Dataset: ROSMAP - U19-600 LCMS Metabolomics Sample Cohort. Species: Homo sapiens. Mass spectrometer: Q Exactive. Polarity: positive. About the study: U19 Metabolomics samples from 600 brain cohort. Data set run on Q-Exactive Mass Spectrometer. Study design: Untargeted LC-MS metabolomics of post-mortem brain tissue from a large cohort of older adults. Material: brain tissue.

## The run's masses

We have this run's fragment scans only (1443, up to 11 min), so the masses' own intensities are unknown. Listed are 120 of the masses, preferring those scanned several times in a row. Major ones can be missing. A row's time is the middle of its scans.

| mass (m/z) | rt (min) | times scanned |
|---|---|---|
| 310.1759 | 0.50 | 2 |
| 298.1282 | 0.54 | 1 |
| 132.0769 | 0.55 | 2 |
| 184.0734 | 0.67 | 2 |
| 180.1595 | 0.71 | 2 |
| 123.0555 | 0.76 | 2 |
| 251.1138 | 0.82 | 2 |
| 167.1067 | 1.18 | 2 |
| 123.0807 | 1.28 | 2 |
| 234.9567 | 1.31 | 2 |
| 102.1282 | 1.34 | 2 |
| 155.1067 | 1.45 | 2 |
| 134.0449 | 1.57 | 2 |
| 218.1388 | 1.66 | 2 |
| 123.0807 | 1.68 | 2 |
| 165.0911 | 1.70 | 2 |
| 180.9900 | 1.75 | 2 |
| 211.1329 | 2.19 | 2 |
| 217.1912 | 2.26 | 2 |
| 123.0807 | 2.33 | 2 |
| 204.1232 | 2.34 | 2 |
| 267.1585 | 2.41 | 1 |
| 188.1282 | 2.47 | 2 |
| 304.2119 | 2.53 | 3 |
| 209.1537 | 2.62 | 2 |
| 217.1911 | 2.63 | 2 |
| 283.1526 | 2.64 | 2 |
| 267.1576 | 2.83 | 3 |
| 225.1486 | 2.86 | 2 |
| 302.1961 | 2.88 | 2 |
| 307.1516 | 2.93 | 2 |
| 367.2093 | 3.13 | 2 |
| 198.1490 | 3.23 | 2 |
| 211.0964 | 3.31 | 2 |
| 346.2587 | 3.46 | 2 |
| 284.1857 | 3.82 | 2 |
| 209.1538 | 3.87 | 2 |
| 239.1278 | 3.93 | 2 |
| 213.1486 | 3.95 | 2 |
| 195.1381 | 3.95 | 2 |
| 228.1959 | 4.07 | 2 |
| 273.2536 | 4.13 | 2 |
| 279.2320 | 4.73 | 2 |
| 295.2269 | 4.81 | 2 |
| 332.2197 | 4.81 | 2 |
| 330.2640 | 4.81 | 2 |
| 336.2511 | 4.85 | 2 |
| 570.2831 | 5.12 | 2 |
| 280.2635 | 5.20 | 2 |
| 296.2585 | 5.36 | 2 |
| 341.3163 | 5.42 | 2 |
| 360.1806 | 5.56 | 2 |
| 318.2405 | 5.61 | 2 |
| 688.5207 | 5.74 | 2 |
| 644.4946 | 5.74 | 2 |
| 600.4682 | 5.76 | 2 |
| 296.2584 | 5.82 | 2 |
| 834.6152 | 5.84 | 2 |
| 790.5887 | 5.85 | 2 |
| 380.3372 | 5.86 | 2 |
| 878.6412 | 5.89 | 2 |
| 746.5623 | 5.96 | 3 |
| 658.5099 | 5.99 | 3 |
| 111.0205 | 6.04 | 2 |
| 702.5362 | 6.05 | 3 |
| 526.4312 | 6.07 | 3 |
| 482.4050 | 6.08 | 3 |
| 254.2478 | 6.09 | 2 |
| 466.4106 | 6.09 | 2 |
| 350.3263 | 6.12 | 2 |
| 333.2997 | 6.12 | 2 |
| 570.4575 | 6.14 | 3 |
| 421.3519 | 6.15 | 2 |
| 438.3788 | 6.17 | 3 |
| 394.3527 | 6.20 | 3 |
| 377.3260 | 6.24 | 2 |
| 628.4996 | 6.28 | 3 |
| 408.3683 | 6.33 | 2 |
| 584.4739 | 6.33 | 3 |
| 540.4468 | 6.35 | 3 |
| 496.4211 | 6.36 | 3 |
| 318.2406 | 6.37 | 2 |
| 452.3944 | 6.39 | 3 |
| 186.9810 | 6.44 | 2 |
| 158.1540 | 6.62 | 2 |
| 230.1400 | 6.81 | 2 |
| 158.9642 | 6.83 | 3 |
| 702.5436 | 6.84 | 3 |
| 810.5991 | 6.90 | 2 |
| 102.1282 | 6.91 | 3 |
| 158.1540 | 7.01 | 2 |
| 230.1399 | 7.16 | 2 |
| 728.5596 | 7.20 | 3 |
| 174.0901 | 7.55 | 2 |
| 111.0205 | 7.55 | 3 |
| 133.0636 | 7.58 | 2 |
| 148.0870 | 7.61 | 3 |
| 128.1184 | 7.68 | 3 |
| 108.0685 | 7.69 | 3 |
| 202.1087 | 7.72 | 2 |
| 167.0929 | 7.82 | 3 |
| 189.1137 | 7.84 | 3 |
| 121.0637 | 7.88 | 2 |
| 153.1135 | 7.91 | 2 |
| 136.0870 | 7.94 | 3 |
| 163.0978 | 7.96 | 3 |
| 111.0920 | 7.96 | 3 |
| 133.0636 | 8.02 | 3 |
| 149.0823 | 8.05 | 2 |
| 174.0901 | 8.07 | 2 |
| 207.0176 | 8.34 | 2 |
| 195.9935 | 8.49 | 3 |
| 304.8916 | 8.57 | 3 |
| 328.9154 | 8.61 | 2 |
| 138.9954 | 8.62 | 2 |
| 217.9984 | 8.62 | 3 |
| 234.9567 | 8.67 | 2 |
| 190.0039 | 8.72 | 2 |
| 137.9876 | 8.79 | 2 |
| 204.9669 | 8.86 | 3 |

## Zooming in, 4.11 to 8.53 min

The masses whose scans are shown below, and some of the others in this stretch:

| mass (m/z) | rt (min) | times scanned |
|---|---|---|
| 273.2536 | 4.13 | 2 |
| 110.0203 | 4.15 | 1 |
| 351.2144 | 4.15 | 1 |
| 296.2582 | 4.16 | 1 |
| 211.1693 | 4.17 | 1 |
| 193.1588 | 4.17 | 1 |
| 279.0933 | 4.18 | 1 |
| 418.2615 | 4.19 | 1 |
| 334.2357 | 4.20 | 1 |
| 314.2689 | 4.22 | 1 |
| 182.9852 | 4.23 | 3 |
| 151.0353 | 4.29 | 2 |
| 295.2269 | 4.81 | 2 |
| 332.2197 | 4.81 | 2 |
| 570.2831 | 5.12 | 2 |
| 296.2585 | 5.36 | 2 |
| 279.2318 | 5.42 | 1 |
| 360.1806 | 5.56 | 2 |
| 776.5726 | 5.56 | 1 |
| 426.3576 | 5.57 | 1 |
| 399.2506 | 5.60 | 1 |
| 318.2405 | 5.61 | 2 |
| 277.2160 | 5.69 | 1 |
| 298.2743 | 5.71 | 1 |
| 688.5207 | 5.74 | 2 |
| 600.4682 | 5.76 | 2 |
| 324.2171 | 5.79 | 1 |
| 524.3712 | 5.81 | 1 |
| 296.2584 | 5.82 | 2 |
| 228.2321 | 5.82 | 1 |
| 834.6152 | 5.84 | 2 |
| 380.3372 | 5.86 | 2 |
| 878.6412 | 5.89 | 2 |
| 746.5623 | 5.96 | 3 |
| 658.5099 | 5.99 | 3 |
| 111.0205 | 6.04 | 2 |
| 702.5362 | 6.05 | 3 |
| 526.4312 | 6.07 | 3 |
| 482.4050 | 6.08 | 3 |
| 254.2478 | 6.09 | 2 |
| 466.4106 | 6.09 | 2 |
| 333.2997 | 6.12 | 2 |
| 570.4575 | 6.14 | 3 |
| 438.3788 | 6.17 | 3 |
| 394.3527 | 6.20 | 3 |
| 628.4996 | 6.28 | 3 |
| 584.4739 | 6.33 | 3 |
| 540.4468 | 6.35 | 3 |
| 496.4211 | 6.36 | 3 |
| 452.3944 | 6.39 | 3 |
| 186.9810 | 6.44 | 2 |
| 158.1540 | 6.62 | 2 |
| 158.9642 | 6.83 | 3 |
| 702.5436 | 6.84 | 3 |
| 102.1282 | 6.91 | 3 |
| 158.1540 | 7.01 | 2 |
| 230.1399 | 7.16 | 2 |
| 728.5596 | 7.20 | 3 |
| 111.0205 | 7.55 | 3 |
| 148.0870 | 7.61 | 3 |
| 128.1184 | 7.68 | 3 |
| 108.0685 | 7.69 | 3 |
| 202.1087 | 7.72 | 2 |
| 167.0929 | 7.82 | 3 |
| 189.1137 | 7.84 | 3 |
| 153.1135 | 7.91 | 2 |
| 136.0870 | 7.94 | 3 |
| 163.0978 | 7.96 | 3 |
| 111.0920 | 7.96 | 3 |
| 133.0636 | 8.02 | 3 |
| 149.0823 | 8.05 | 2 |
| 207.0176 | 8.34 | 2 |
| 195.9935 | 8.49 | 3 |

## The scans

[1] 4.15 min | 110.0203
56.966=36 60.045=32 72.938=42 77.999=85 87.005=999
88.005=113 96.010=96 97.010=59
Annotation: Likely inorganic or metal-containing ion. A better scan would help confirm this. Confidence 0.89.

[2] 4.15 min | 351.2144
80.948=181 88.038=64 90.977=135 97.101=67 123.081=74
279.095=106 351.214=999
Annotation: Composition C18H32NaO5+; not identified further. Another ion of the same compound would help confirm this.

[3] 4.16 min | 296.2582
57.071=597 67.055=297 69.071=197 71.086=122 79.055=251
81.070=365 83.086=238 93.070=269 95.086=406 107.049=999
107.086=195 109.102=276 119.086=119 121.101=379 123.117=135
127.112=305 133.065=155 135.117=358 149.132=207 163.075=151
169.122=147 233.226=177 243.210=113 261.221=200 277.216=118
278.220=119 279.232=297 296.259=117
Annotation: C18H34NO2+; most likely C18H30O2 as [M+NH4]+. No structure assigned. Confidence 0.72.
Peak assignments:
  296.259 C18H34NO2+ (precursor)
  279.232 C18H31O2+ (loss of NH3)
  243.210 C18H27+ (loss of 2 H2O + NH3)
  233.226 C17H29+ (loss of CH5NO2)
  169.122 C10H17O2+
  149.132 C11H17+
  135.117 C10H15+
  133.065 C9H9O+
  127.112 C8H15O+
  123.117 C9H15+
  121.101 C9H13+
  119.086 C9H11+
  109.102 C8H13+
  107.086 C8H11+
  107.049 C7H7O+
  95.086 C7H11+
  93.070 C7H9+
  83.086 C6H11+
  81.070 C6H9+
  79.055 C6H7+
  71.086 C5H11+
  69.071 C5H9+
  67.055 C5H7+
  57.071 C4H9+

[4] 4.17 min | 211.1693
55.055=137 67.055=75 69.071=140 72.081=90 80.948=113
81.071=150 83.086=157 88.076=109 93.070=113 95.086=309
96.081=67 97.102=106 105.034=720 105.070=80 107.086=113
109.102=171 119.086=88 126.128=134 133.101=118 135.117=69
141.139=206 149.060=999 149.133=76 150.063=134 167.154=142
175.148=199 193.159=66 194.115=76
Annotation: C13H23O2+; most likely C13H22O2 as [M+H]+. No structure assigned.

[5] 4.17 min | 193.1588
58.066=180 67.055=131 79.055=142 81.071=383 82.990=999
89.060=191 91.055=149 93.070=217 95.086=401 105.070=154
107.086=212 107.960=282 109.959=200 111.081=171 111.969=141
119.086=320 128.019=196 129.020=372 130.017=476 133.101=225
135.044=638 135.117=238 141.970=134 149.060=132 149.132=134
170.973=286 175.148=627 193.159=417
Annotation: Comes out with scan 4, and the two masses fit one molecule, C13H22O2, as [M+H]+ there and [M+H-H2O]+ here. So this ion is probably C13H21O+.

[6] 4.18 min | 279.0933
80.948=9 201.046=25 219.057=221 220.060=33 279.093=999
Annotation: Tentative composition C18H16OP+.

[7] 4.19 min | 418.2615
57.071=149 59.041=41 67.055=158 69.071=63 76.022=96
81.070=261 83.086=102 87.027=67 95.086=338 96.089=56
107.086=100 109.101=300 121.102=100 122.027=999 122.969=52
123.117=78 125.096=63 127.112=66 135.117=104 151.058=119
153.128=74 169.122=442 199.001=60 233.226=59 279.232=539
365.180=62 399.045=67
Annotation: C21H40NO5S+; most likely C21H39NO5S as [M+H]+. No structure assigned. A better scan would help confirm this. Confidence 0.79.
Peak assignments:
  279.232 C18H31O2+
  169.122 C10H17O2+
  153.128 C10H17O+
  151.058 C9H11S+
  135.117 C10H15+
  127.112 C8H15O+
  125.096 C8H13O+
  123.117 C9H15+
  122.027 C3H8NO2S+
  121.102 C9H13+
  109.101 C8H13+
  107.086 C8H11+
  95.086 C7H11+
  87.027 C4H7S+
  83.086 C6H11+
  81.070 C6H9+
  76.022 C2H6NS+
  69.071 C5H9+
  67.055 C5H7+
  57.071 C4H9+

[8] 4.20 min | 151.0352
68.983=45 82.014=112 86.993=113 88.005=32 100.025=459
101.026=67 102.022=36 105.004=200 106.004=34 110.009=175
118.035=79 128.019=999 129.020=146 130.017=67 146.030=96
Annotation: Likely magnesium adduct ion: MgC5H7N2O2+. Confidence 0.79.

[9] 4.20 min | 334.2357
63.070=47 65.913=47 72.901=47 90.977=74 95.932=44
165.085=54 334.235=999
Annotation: Tentative composition C18H33NNaO3+. A better scan would help confirm this.

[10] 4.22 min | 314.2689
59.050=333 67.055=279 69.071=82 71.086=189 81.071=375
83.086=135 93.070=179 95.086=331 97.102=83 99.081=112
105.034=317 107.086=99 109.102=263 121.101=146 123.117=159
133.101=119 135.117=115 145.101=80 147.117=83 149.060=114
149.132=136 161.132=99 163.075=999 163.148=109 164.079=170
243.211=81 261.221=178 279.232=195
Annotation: Composition C18H36NO3+; not identified further. Confidence 1.00.
Peak assignments:
  279.232 C18H31O2+ (loss of H2O + NH3)
  261.221 C18H29O+ (loss of 2 H2O + NH3)
  243.211 C18H27+
  163.148 C12H19+
  161.132 C12H17+
  149.132 C11H17+
  147.117 C11H15+
  145.101 C11H13+
  135.117 C10H15+
  133.101 C10H13+
  123.117 C9H15+
  121.101 C9H13+
  109.102 C8H13+
  107.086 C8H11+
  105.034 C7H5O+
  99.081 C6H11O+
  97.102 C7H13+
  95.086 C7H11+
  93.070 C7H9+
  83.086 C6H11+
  81.071 C6H9+
  71.086 C5H11+
  69.071 C5H9+
  67.055 C5H7+
  59.050 C3H7O+

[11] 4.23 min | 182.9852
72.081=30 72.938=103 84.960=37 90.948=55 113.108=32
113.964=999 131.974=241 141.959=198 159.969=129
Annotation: Likely inorganic or metal-containing ion. Confidence 0.80.

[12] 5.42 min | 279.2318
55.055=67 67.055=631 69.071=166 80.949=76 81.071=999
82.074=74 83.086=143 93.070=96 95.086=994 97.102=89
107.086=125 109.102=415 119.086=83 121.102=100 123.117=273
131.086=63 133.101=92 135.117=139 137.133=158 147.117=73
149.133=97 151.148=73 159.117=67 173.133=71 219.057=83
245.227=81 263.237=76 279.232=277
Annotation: Composition C18H31O2+; not identified further. Confidence 1.00. Likely class: Fatty Acyls.
Peak assignments:
  279.232 C18H31O2+ (precursor)
  151.148 C11H19+
  149.133 C11H17+
  147.117 C11H15+
  137.133 C10H17+
  135.117 C10H15+
  133.101 C10H13+
  131.086 C10H11+
  123.117 C9H15+
  121.102 C9H13+
  119.086 C9H11+
  109.102 C8H13+
  107.086 C8H11+
  97.102 C7H13+
  95.086 C7H11+
  93.070 C7H9+
  83.086 C6H11+
  81.071 C6H9+
  69.071 C5H9+
  67.055 C5H7+
  55.055 C4H7+

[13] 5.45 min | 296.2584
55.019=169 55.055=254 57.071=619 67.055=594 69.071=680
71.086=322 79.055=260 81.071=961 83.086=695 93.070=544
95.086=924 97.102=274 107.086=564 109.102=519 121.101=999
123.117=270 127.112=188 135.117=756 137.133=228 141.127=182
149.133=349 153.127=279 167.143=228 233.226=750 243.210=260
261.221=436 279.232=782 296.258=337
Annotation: Composition C18H34NO2+; not identified further. Confidence 1.00.
Peak assignments:
  296.258 C18H34NO2+ (precursor)
  279.232 C18H31O2+ (loss of NH3)
  261.221 C18H29O+ (loss of H2O + NH3)
  243.210 C18H27+ (loss of 2 H2O + NH3)
  233.226 C17H29+ (loss of CH5NO2)
  167.143 C11H19O+
  153.127 C10H17O+
  149.133 C11H17+
  141.127 C9H17O+
  137.133 C10H17+
  135.117 C10H15+
  127.112 C8H15O+
  123.117 C9H15+
  121.101 C9H13+
  109.102 C8H13+
  107.086 C8H11+
  97.102 C7H13+
  95.086 C7H11+
  93.070 C7H9+
  83.086 C6H11+
  81.071 C6H9+
  79.055 C6H7+
  71.086 C5H11+
  69.071 C5H9+
  67.055 C5H7+
  57.071 C4H9+
  55.055 C4H7+
  55.019 C3H3O+

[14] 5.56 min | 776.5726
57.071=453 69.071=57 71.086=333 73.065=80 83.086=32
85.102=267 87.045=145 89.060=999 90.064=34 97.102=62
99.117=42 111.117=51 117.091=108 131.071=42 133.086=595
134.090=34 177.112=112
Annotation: C38H82NO14+; most likely C38H78O14 as [M+NH4]+. No structure assigned. Confidence 0.93. Likely class: Organooxygen compounds.
Peak assignments:
  177.112 C8H17O4+
  133.086 C6H13O3+
  131.071 C6H11O3+
  117.091 C6H13O2+
  111.117 C8H15+
  99.117 C7H15+
  97.102 C7H13+
  89.060 C4H9O2+
  87.045 C4H7O2+
  85.102 C6H13+
  73.065 C4H9O+
  71.086 C5H11+
  69.071 C5H9+
  57.071 C4H9+
Chance of each structure for C38H78O14 [M+NH4]+:
  47% CCCCCCCCCCCCOCCOCCOCCOCCOCCOCCOCCOCCOCCOCCOCCOCCOCCO
  53% not listed

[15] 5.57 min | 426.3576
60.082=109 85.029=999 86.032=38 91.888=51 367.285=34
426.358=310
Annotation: Composition C25H48NO4+; not identified further. Confidence 1.00. Likely class: Fatty Acyls.
Peak assignments:
  426.358 C25H48NO4+ (precursor)
  85.029 C4H5O2+
  60.082 C3H10N+

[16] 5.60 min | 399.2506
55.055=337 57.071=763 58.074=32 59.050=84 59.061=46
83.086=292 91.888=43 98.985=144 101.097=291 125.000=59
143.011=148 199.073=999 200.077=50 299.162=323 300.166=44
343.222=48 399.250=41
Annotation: [M+H]+ of C18H39O7P: Tri(butoxyethyl)phosphate, CCCCOCCOP(=O)(OCCOCCCC)OCCOCCCC. Confidence 0.96. Likely class: Organic phosphoric acids and derivatives.
Peak assignments:
  399.250 C18H40O7P+ (precursor)
  299.162 C12H28O6P+ (piece *OP(=O)(OCCOCCCC)OCCOCCCC)
  199.073 C6H16O5P+
  143.011 C2H8O5P+
  125.000 C2H6O4P+
  101.097 C6H13O+ (piece *CCOCCCC)
  98.985 H4O4P+
  83.086 C6H11+
  59.050 C3H7O+
  57.071 C4H9+ (piece *CCCC)
  55.055 C4H7+
Chance of each structure for C18H39O7P [M+H]+:
  96% Tri(butoxyethyl)phosphate, CCCCOCCOP(=O)(OCCOCCCC)OCCOCCCC
  4% not listed

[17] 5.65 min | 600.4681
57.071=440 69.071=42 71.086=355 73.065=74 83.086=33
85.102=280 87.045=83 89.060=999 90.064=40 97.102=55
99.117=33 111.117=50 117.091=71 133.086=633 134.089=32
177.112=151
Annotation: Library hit: Polidocanol; C30H62O10; [M+NH4]+; CCCCCCCCCCCCOCCOCCOCCOCCOCCOCCOCCOCCOCCO. Branching and double-bond position are not determined by this spectrum. Belongs to Organic oxygen compounds / Organooxygen compounds.
Peak assignments:
  177.112 C8H17O4+
  133.086 C6H13O3+
  117.091 C6H13O2+
  111.117 C8H15+
  99.117 C7H15+
  97.102 C7H13+
  89.060 C4H9O2+
  87.045 C4H7O2+
  85.102 C6H13+
  83.086 C6H11+
  73.065 C4H9O+
  71.086 C5H11+
  69.071 C5H9+
  57.071 C4H9+

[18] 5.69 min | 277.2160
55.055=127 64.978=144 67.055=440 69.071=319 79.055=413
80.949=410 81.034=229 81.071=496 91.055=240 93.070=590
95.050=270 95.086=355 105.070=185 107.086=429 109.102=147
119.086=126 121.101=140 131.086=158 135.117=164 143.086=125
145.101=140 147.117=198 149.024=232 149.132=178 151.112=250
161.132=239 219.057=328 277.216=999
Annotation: Composition C18H29O2+; not identified further. Confidence 1.00.
Peak assignments:
  277.216 C18H29O2+ (precursor)
  161.132 C12H17+
  151.112 C10H15O+
  149.132 C11H17+
  147.117 C11H15+
  145.101 C11H13+
  143.086 C11H11+
  135.117 C10H15+
  131.086 C10H11+
  121.101 C9H13+
  119.086 C9H11+
  109.102 C8H13+
  107.086 C8H11+
  105.070 C8H9+
  95.086 C7H11+
  95.050 C6H7O+
  93.070 C7H9+
  91.055 C7H7+
  81.071 C6H9+
  81.034 C5H5O+
  79.055 C6H7+
  69.071 C5H9+
  67.055 C5H7+
  55.055 C4H7+

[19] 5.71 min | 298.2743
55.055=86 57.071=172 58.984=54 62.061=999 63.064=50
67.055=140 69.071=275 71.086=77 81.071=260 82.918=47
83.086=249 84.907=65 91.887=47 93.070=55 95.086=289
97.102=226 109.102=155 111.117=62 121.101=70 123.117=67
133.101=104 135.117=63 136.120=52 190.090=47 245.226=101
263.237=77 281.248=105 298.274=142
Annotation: Fragments are those of a N-acylethanolamine. Mass fits NAE 16:1, C18H35NO2, as [M+H]+.
Peak assignments:
  298.274 C18H36NO2+ (precursor)
  281.248 C18H33O2+ (loss of NH3)
  245.226 C18H29+ (loss of 2 H2O + NH3)
  135.117 C10H15+
  133.101 C10H13+
  123.117 C9H15+
  121.101 C9H13+
  111.117 C8H15+
  109.102 C8H13+
  97.102 C7H13+
  95.086 C7H11+
  93.070 C7H9+
  83.086 C6H11+
  81.071 C6H9+
  71.086 C5H11+
  69.071 C5H9+
  67.055 C5H7+
  62.061 C2H8NO+
  57.071 C4H9+
  55.055 C4H7+

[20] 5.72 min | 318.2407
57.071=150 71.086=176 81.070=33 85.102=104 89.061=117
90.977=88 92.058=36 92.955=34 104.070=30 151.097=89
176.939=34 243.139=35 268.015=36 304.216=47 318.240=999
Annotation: Composition C18H33NNaO2+; not identified further. Another ion of the same compound would help confirm this. Confidence 0.97.
Peak assignments:
  318.240 C18H33NNaO2+ (precursor)
  85.102 C6H13+
  81.070 C6H9+
  71.086 C5H11+
  57.071 C4H9+

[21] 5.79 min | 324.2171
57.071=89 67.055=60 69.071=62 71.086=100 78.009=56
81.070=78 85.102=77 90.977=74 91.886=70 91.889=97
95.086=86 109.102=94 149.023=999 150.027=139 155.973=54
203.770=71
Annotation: Composition C18H30NO4+; not identified further. Confidence 0.98. Likely class: Benzene and substituted derivatives.
Peak assignments:
  149.023 C8H5O3+
  109.102 C8H13+
  95.086 C7H11+
  85.102 C6H13+
  81.070 C6H9+
  71.086 C5H11+
  69.071 C5H9+
  67.055 C5H7+
  57.071 C4H9+

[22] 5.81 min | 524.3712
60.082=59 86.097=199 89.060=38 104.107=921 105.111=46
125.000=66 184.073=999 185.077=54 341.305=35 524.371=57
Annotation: [M+H]+ of LPC 18:0, C26H54NO7P (rule-based lipid annotation).
Peak assignments:
  524.371 C26H55NO7P+ (precursor)
  184.073 C5H15NO4P+
  125.000 C2H6O4P+
  104.107 C5H14NO+
  86.097 C5H12N+
  60.082 C3H10N+

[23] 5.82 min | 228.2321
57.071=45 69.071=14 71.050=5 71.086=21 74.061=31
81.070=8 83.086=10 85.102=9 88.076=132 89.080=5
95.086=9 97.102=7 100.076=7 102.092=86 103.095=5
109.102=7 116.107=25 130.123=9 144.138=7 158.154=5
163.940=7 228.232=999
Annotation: Tetradecanamide, CCCCCCCCCCCCCC(N)=O or a close isomer (C14H29NO, [M+H]+). Confidence 0.93. Likely class: Fatty Acyls.
Peak assignments:
  228.232 C14H30NO+ (precursor)
  144.138 C8H18NO+ (loss of C6H12)
  130.123 C7H16NO+ (loss of C7H14)
  116.107 C6H14NO+
  109.102 C8H13+
  102.092 C5H12NO+
  100.076 C5H10NO+
  97.102 C7H13+
  95.086 C7H11+
  88.076 C4H10NO+
  85.102 C6H13+
  83.086 C6H11+
  81.070 C6H9+
  74.061 C3H8NO+
  71.086 C5H11+
  71.050 C4H7O+
  69.071 C5H9+
  57.071 C4H9+

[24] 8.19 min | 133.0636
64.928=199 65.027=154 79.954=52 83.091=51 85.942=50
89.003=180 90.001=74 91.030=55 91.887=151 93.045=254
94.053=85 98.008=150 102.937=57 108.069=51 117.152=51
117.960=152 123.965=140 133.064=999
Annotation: Fragments with one fitting formula: 93.045 C5H5N2+, 91.030 C5H3N2+. Formula: undetermined. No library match.

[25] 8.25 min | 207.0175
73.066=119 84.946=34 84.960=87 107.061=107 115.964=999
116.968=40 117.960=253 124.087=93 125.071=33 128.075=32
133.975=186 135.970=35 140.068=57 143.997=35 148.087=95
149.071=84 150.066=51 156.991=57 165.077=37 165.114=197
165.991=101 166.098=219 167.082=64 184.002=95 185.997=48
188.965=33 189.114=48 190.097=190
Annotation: Likely inorganic or metal-containing ion. A better scan would help confirm this. Confidence 0.78.

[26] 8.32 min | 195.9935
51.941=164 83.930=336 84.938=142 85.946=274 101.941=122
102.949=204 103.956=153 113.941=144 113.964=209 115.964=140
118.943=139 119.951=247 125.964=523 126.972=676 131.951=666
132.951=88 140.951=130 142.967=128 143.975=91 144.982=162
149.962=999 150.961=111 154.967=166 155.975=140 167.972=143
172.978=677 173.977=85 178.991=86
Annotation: Likely inorganic or metal-containing ion. Confidence 0.80.

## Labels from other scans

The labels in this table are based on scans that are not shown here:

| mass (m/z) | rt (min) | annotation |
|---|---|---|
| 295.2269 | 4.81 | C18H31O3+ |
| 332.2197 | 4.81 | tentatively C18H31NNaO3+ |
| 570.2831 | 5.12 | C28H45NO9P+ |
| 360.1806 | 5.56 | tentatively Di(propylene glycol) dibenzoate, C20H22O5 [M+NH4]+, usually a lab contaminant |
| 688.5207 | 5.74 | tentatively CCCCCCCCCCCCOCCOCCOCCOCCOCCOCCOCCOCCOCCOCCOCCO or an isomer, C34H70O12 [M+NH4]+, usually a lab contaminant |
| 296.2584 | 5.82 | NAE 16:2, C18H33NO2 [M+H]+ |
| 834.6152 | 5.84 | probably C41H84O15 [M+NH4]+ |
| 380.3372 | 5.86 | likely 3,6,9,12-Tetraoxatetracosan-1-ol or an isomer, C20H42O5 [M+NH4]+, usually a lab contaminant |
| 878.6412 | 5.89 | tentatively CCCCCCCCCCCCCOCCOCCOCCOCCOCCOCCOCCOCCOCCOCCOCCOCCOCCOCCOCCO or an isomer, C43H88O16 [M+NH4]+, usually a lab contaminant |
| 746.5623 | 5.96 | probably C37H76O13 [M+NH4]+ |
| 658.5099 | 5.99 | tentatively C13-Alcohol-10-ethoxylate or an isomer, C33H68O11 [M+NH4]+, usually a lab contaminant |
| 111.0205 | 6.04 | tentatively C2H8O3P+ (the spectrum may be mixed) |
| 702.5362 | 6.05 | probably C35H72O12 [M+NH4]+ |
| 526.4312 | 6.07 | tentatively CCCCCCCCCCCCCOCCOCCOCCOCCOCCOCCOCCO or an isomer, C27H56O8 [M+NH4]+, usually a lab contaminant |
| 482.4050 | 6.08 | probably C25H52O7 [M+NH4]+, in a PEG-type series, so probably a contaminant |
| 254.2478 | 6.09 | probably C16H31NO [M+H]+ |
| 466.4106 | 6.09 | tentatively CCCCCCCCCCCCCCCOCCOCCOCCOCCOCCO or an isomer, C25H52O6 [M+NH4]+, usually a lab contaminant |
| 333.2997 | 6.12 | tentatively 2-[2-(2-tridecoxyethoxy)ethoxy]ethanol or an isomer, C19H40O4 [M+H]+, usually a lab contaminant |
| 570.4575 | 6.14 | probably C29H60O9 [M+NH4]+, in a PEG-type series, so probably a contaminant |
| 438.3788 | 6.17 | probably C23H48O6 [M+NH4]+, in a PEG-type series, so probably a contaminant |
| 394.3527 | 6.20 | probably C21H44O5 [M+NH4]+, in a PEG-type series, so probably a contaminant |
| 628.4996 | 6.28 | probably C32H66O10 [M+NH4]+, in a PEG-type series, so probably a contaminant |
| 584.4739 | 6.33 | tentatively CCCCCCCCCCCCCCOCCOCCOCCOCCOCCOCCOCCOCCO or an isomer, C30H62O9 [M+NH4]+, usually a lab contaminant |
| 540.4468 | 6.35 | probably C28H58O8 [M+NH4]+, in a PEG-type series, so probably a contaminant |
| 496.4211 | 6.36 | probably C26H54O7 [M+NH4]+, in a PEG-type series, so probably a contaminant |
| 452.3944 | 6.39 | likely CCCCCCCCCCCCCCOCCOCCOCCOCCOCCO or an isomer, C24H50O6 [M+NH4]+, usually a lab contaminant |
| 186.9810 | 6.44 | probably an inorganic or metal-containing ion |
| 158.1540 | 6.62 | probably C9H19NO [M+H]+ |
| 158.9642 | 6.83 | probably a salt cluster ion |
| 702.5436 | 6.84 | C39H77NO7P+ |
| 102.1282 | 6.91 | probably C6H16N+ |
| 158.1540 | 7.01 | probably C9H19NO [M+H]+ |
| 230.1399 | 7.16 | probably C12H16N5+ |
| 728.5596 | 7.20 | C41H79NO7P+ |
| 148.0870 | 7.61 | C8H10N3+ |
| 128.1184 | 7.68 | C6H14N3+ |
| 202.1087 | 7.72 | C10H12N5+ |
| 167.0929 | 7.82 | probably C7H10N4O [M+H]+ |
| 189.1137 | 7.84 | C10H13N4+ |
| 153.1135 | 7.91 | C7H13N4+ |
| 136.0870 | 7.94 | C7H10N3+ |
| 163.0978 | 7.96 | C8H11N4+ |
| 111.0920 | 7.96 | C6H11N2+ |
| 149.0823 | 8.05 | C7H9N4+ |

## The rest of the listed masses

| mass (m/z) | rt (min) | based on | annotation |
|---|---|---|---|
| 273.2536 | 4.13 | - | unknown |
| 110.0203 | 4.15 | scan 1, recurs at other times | probably an inorganic or metal-containing ion (perhaps background, or a peak's tail) |
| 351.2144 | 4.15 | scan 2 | probably C18H32NaO5+ |
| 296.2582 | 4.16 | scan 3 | probably C18H30O2 [M+NH4]+ |
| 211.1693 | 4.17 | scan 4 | probably C13H22O2 [M+H]+ |
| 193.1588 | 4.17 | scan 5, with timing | probably [M+H-H2O]+ of the molecule that gives 211.1693 (C13H22O2) |
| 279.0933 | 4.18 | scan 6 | tentatively C18H16OP+ |
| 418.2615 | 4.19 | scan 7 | probably C21H39NO5S [M+H]+ |
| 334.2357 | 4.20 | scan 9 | tentatively C18H33NNaO3+ |
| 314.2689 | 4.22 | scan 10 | C18H36NO3+ |
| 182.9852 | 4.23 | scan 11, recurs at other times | probably an inorganic or metal-containing ion (perhaps background, or a peak's tail) |
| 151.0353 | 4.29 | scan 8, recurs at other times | probably a magnesium adduct ion (perhaps background, or a peak's tail) |
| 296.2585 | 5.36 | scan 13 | C18H34NO2+ |
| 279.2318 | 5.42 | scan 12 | C18H31O2+ |
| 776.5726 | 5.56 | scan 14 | probably C38H78O14 [M+NH4]+, in a PEG-type series, so probably a contaminant |
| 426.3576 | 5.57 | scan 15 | C25H48NO4+ |
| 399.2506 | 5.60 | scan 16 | Tri(butoxyethyl)phosphate, C18H39O7P [M+H]+, usually a lab contaminant |
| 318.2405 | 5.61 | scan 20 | probably C18H33NNaO2+ |
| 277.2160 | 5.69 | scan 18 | C18H29O2+ |
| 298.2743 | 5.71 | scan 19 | NAE 16:1, C18H35NO2 [M+H]+ |
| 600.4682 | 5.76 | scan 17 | putatively Polidocanol or an isomer, C30H62O10 [M+NH4]+, usually a lab contaminant |
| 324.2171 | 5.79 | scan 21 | C18H30NO4+ |
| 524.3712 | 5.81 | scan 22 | LPC 18:0, C26H54NO7P [M+H]+ |
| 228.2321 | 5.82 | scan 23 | Tetradecanamide or an isomer, C14H29NO [M+H]+, usually a lab contaminant |
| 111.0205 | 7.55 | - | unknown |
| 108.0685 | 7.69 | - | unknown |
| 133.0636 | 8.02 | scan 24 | unknown |
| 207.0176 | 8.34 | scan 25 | probably an inorganic or metal-containing ion |
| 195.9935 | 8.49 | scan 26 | probably an inorganic or metal-containing ion |

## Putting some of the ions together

- At 4.17 min, 2 masses probably come from one molecule, C13H22O2: 211.1693 [M+H]+ and 193.1588 [M+H-H2O]+.